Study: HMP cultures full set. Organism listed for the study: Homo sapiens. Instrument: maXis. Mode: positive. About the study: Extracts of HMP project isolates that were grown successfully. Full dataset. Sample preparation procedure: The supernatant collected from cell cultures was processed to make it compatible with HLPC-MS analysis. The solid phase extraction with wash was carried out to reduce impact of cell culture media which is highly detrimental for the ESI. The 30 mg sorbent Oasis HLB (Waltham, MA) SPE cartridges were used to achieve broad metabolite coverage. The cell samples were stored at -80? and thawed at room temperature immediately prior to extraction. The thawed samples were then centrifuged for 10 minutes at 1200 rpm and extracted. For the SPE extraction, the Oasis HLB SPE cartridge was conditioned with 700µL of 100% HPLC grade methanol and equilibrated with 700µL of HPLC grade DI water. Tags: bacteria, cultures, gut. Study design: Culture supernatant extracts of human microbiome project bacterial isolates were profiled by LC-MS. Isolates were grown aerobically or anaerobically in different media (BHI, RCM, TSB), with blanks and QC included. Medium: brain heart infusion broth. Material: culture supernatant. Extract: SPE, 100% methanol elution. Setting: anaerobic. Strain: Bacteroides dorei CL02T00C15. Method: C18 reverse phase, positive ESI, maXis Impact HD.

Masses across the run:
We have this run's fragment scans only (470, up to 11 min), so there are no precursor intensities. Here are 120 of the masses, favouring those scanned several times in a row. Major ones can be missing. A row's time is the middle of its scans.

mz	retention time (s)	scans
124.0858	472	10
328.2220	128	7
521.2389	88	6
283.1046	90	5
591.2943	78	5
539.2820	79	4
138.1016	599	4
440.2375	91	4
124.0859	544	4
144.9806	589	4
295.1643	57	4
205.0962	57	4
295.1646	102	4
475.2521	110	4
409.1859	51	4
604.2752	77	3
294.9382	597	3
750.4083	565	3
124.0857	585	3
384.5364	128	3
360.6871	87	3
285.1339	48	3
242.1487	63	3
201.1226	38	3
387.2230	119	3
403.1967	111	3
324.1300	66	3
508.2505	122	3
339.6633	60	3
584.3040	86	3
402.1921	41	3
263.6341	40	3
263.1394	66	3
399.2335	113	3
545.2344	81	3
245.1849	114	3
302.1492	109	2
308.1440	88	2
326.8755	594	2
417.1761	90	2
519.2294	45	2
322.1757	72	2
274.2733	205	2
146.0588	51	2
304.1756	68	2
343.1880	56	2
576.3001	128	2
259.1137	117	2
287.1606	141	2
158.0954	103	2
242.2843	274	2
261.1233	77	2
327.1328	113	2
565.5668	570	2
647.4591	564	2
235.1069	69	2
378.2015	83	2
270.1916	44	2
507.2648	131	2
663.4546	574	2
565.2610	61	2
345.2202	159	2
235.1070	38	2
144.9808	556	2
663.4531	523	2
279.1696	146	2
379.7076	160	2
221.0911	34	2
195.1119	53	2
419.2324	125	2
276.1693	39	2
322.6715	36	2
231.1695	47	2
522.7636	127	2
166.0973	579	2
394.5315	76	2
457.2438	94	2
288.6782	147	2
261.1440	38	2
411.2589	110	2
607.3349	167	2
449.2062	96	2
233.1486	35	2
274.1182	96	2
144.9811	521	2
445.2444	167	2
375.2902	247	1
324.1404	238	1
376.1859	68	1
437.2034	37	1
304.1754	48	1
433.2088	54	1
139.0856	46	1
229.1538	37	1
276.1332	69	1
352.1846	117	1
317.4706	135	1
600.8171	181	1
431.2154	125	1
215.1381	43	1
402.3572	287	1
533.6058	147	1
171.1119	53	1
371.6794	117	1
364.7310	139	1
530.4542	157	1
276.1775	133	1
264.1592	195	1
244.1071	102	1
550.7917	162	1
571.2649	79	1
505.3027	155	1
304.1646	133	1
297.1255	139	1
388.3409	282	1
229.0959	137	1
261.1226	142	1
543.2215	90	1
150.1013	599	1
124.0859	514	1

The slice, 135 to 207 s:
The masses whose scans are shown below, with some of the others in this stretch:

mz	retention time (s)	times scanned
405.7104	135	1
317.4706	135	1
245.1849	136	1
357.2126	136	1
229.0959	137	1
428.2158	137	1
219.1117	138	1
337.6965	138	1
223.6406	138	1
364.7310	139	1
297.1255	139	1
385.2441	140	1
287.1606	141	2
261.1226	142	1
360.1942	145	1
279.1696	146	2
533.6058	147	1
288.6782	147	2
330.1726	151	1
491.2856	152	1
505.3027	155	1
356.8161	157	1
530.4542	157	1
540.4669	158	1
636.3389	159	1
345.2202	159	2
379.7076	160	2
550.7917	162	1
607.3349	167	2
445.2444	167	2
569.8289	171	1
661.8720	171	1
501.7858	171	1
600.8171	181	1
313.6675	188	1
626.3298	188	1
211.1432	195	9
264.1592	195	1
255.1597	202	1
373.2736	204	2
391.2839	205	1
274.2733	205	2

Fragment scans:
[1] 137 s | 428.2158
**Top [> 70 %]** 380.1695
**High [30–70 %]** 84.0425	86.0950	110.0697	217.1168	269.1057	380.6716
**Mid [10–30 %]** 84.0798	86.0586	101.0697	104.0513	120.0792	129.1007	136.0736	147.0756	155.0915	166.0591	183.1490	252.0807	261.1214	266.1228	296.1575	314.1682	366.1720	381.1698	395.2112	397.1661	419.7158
Small ions: 147.0756 C5H11N2O3+, 101.0697 C4H9N2O+, 86.0950 C5H12N+, 86.0586 C4H8NO+, 84.0798 C5H10N+. Formula: undetermined. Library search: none.

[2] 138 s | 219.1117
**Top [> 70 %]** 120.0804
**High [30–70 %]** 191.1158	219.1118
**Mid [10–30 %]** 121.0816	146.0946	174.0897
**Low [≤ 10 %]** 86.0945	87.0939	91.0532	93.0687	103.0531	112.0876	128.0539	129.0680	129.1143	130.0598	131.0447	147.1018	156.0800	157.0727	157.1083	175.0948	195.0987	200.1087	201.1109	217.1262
[M+H]+ of C12H14N2O2; a weak lead is Cyclo(L-Phe-Ala), CC1NC(=O)C(Cc2ccccc2)NC1=O or something close to it. Estimated probability 0.51. Class: Carboxylic acids and derivatives.
Fragment ions:
219.1118: C12H15N2O2+ (precursor)
191.1158: C11H15N2O+
174.0897: C11H12NO+
103.0531: C8H7+
91.0532: C7H7+

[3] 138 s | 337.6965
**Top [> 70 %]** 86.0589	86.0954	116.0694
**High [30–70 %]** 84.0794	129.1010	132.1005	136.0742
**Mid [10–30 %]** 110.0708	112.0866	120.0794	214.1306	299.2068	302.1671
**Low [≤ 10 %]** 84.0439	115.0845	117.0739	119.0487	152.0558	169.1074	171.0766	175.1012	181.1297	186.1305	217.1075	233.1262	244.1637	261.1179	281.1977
Small ions: 116.0694 C5H10NO2+, 86.0954 C5H12N+, 86.0589 C4H8NO+, 84.0794 C5H10N+, 84.0439 C4H6NO+. Formula: undetermined. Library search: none.

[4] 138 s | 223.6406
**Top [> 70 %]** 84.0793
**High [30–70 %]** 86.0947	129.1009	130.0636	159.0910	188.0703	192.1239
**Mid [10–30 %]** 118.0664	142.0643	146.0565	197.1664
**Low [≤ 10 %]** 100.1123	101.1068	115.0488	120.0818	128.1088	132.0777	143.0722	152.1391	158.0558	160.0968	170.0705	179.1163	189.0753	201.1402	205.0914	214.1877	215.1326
Formula: undetermined. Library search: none.

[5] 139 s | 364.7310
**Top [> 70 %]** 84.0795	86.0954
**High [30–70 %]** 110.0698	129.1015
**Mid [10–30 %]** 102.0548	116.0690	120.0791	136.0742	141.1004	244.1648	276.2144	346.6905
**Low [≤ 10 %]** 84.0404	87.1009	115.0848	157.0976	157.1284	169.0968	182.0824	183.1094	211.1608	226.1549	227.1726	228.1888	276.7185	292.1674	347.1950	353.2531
Small ions: 116.0690 C5H10NO2+, 102.0548 C4H8NO2+, 86.0954 C5H12N+, 84.0795 C5H10N+. Formula: undetermined. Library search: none.

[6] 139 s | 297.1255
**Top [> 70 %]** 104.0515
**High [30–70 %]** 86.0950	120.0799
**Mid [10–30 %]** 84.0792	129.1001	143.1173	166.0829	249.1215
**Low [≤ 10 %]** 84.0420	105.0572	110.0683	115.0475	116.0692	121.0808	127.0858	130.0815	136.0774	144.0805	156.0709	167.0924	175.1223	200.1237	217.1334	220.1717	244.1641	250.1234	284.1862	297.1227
[M+H]+ of C14H20N2O3S; a weak lead is H-Met-Phe-OH, CSCCC(N)C(=O)NC(Cc1ccccc1)C(=O)O or something close to it. Estimated probability 0.64. Class: Carboxylic acids and derivatives.
Fragment ions:
297.1227: C14H21N2O3S+ (precursor)
249.1215: C13H17N2O3+
217.1334: C13H17N2O+
175.1223: C11H15N2+
144.0805: C10H10N+
143.1173: C7H15N2O+
127.0858: C6H11N2O+
116.0692: C5H10NO2+
104.0515: C4H10NS+
86.0950: C5H12N+

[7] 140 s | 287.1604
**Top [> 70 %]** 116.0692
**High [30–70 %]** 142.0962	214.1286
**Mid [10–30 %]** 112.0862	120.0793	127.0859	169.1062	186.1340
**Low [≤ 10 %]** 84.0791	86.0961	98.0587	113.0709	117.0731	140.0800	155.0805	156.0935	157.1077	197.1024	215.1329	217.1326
Best ion formula, uncertain: C13H23N2O5+. The call may need more than this one scan.

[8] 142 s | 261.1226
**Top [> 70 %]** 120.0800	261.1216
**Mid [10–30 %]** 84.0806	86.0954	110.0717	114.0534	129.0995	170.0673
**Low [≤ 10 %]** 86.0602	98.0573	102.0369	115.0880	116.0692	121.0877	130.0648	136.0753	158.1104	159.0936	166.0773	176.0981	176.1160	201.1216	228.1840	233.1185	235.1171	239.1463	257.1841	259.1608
Likely formula C14H16N2O3 ([M+H]+, ion C14H17N2O3+). Estimated probability 0.77. Class: Carboxylic acids and derivatives.
Fragment ions:
261.1216: C14H17N2O3+ (precursor)
170.0673: C7H10N2O3+•
136.0753: C8H10NO+
130.0648: C9H8N+
116.0692: C5H10NO2+
114.0534: C5H8NO2+
86.0954: C5H12N+
86.0602: C4H8NO+
84.0806: C5H10N+

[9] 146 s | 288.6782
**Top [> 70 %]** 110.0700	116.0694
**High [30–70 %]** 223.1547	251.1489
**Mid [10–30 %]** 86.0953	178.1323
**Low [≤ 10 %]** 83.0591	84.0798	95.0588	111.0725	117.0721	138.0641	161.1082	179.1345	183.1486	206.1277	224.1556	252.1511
Small ions: 86.0953 C5H12N+. Formula: undetermined. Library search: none.

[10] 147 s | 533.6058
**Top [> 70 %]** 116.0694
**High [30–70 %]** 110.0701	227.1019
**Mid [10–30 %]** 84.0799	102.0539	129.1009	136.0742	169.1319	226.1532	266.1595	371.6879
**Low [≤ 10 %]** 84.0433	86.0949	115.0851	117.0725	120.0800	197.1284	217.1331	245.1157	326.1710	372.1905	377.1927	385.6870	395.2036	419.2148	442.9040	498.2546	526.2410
Small ions: 116.0694 C5H10NO2+, 102.0539 C4H8NO2+, 84.0799 C5H10N+. Formula: undetermined. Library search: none.

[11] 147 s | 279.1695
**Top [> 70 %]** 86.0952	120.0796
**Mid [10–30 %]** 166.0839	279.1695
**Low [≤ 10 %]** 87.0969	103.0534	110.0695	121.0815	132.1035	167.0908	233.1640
[M+H]+ of C15H22N2O3; a weak lead is H-Phe-Leu-OH, CC(C)CC(NC(=O)C(N)Cc1ccccc1)C(=O)O or something close to it. Estimated probability 0.54.
Fragment ions:
279.1695: C15H23N2O3+ (precursor)
233.1640: C14H21N2O+
103.0534: C8H7+
86.0952: C5H12N+

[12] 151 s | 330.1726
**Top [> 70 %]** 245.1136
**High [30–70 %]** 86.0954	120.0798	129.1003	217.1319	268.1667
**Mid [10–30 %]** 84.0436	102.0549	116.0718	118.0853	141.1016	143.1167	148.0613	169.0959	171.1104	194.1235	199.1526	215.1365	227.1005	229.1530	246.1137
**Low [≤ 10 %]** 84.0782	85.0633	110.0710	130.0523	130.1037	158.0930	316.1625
Small ions: 118.0853 C5H12NO2+, 102.0549 C4H8NO2+, 86.0954 C5H12N+. Formula: undetermined. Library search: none.

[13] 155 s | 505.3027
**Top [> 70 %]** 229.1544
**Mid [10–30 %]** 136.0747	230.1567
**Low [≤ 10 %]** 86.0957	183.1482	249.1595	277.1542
[M+H]+ of C26H40N4O6; a weak lead is CCC(C)C(NC(=O)C1CCCN1C(=O)C(NC(=O)C(N)Cc1ccc(O)cc1)C(C)CC)C(=O)O or something close to it. Estimated probability 0.53.
Fragment ions:
249.1595: C14H21N2O2+
229.1544: C11H21N2O3+
136.0747: C8H10NO+
86.0957: C5H12N+
Ranked candidates for C26H40N4O6 [M+H]+:
0.38 CCC(C)C(NC(=O)C1CCCN1C(=O)C(NC(=O)C(N)Cc1ccc(O)cc1)C(C)CC)C(=O)O
0.03 CCC(C)C(NC(=O)C1CCCN1C(=O)C(CC(C)C)NC(=O)C(N)Cc1ccc(O)cc1)C(=O)O (in silico)
0.03 CCC(C)C(NC(=O)C(N)Cc1ccc(O)cc1)C(=O)N1CCCC1C(=O)NC(CC(C)C)C(=O)O (in silico)
0.56 something else

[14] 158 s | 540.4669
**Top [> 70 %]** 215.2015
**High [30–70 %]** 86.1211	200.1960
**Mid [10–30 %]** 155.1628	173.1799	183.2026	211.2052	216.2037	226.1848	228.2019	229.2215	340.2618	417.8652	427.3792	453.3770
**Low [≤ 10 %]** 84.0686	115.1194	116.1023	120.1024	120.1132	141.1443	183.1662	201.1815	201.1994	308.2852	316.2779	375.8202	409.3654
Small ions: 120.1132 C4H14N3O+, 120.1024 C5H14NO2+. Formula: undetermined. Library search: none.

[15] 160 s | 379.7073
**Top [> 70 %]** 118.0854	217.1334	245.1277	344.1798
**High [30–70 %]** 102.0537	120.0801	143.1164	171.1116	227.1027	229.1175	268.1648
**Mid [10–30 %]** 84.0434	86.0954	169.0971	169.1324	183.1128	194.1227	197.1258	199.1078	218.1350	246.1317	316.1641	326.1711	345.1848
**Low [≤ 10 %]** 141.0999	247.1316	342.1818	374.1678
Small ions: 118.0854 C5H12NO2+, 102.0537 C4H8NO2+, 86.0954 C5H12N+. Formula: undetermined. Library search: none.

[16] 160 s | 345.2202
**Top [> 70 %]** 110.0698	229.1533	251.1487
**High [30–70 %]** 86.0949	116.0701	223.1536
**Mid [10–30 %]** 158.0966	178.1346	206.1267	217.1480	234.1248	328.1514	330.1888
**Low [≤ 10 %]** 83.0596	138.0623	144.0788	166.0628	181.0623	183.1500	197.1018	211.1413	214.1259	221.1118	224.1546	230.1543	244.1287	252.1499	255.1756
Reads as magnesium adduct ion (MgC13H34N2O5Na+). Estimated probability 0.51.

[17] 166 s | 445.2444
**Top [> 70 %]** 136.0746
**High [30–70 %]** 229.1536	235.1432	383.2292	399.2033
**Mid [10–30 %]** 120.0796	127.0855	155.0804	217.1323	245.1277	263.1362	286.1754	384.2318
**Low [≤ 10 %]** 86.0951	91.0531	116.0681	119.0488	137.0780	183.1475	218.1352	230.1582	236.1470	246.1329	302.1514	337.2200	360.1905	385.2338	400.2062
Precursor loses C2H6O to 399.2033. Small ions: 86.0951 C5H12N+. Ranked ion formulas (unconfirmed): C23H33N4O5+, score 0.09. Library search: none.

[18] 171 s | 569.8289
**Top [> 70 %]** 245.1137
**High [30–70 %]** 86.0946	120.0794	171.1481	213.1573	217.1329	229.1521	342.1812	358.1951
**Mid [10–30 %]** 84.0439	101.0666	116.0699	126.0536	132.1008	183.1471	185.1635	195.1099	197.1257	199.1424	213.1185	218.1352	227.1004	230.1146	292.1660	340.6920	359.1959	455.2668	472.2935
Small ions: 116.0699 C5H10NO2+, 84.0439 C4H6NO+. Formula: undetermined. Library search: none.

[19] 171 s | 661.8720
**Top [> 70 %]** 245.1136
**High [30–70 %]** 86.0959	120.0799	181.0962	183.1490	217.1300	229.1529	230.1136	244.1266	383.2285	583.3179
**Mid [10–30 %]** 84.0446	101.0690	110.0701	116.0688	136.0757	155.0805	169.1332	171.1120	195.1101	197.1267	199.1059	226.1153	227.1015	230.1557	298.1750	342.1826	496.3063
Small ions: 86.0959 C5H12N+, 84.0446 C4H6NO+. Formula: undetermined. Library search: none.

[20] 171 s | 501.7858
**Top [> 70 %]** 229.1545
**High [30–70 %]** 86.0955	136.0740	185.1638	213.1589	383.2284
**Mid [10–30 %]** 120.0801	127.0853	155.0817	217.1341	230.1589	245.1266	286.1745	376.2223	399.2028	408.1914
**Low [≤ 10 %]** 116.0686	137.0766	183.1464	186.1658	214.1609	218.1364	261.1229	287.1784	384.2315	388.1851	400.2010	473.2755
Small ions: 86.0955 C5H12N+. Formula: undetermined. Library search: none.

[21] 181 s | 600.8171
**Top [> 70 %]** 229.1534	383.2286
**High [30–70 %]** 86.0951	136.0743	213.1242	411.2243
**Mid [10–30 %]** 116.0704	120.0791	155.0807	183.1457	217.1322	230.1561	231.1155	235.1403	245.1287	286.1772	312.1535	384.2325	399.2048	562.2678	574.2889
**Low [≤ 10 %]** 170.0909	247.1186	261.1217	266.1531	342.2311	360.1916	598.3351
Small ions: 116.0704 C5H10NO2+, 86.0951 C5H12N+. Formula: undetermined. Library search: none.

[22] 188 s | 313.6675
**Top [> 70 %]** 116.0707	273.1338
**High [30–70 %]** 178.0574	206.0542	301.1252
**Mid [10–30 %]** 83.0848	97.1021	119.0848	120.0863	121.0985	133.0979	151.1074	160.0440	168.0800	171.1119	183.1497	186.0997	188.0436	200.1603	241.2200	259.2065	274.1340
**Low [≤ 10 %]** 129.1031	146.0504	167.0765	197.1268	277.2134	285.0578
Small ions: 97.1021 C7H13+, 83.0848 C6H11+. Formula: undetermined. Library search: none.

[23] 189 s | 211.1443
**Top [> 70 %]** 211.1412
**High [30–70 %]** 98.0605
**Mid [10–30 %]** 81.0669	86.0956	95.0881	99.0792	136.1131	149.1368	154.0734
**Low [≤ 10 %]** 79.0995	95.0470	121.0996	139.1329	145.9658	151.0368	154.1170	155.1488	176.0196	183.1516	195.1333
Precursor loses C2H5NO2 to 136.1131. Small ions: 98.0605 C5H8NO+, 86.0956 C5H12N+. Ranked ion formulas (unconfirmed): C11H19N2O2+, score 0.22. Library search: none.

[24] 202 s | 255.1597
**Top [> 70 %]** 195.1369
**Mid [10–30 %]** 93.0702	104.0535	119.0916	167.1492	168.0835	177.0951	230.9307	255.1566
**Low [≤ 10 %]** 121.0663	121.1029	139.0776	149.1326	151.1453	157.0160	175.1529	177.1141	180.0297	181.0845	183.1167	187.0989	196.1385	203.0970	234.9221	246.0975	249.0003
Best ion formula, uncertain: C14H23O4+. Estimated probability 0.59.
Fragment ions:
255.1566: C14H23O4+ (precursor)
195.1369: C12H19O2+
183.1167: C14H15+
181.0845: C10H13O3+
149.1326: C11H17+
93.0702: C7H9+
Ranked candidates for C14H22O4 [M+H]+:
0.07 (6-heptyl-5-oxo-2H-pyran-2-yl) acetate, CCCCCCCC1OC(OC(C)=O)C=CC1=O
0.06 CC(=O)OC1C(=O)OC2CCC(C(C)(C)C)CC21
0.03 [(E)-9,12-dioxododec-10-en-2-yl] acetate, CC(=O)OC(C)CCCCCCC(=O)C=CC=O
0.84 something else

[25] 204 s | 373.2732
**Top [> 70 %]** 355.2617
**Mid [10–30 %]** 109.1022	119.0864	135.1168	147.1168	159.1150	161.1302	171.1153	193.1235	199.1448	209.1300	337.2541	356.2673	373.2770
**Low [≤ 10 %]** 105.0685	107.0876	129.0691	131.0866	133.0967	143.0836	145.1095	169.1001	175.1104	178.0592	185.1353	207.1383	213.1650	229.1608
Composition C24H37O3+; not identified further. This scan alone may not settle the call. Estimated probability 0.98.
Fragment ions:
373.2770: C24H37O3+ (precursor)
355.2617: C24H35O2+
337.2541: C24H33O+
207.1383: C13H19O2+
175.1104: C12H15O+
171.1153: C13H15+
169.1001: C13H13+
147.1168: C11H15+
135.1168: C10H15+
129.0691: C10H9+
105.0685: C8H9+

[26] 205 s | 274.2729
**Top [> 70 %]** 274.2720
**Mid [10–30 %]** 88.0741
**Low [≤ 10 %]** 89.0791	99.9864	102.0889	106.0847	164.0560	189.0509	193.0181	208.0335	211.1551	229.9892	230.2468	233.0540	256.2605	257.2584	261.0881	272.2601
Composition C16H36NO2+; not identified further.

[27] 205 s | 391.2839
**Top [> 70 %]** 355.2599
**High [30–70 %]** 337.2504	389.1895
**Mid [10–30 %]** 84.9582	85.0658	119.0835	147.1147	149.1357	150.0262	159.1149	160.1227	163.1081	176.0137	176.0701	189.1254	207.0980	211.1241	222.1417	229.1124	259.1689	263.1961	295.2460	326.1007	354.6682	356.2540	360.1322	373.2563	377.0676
Composition C24H39O4+; not identified further. Some main peaks are unassigned, so the spectrum may be mixed.

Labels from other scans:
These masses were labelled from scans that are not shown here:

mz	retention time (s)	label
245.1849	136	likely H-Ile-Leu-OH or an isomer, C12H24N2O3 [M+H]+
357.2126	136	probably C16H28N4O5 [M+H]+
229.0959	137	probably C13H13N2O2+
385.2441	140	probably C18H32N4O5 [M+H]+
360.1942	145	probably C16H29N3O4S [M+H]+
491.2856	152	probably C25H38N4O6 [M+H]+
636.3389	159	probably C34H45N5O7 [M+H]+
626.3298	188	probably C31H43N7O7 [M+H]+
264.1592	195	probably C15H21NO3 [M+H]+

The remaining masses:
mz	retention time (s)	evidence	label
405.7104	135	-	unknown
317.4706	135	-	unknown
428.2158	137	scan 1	unknown
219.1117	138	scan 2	tentatively Cyclo(L-Phe-Ala) or an isomer, C12H14N2O2 [M+H]+
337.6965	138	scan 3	unknown
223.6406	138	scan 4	unknown
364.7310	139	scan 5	unknown
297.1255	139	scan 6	tentatively H-Met-Phe-OH or an isomer, C14H20N2O3S [M+H]+
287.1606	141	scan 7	tentatively C13H23N2O5+
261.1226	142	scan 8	probably C14H16N2O3 [M+H]+
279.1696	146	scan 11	tentatively H-Phe-Leu-OH or an isomer, C15H22N2O3 [M+H]+
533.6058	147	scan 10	unknown
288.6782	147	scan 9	unknown
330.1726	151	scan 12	unknown
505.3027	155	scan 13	tentatively CCC(C)C(NC(=O)C1CCCN1C(=O)C(NC(=O)C(N)Cc1ccc(O)cc1)C(C)CC)C(=O)O or an isomer, C26H40N4O6 [M+H]+
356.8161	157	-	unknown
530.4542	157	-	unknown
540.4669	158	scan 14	unknown
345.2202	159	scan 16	probably a magnesium adduct ion
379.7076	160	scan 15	unknown
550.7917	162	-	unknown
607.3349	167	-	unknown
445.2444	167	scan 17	unknown
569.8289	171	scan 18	unknown
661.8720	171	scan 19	unknown
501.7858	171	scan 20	unknown
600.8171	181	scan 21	unknown
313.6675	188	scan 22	unknown
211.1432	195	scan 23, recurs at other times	unknown (perhaps background, or a peak's tail)
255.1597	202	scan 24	tentatively C14H23O4+
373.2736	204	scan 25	probably C24H37O3+
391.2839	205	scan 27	probably C24H39O4+ (the spectrum may be mixed)
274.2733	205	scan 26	probably C16H36NO2+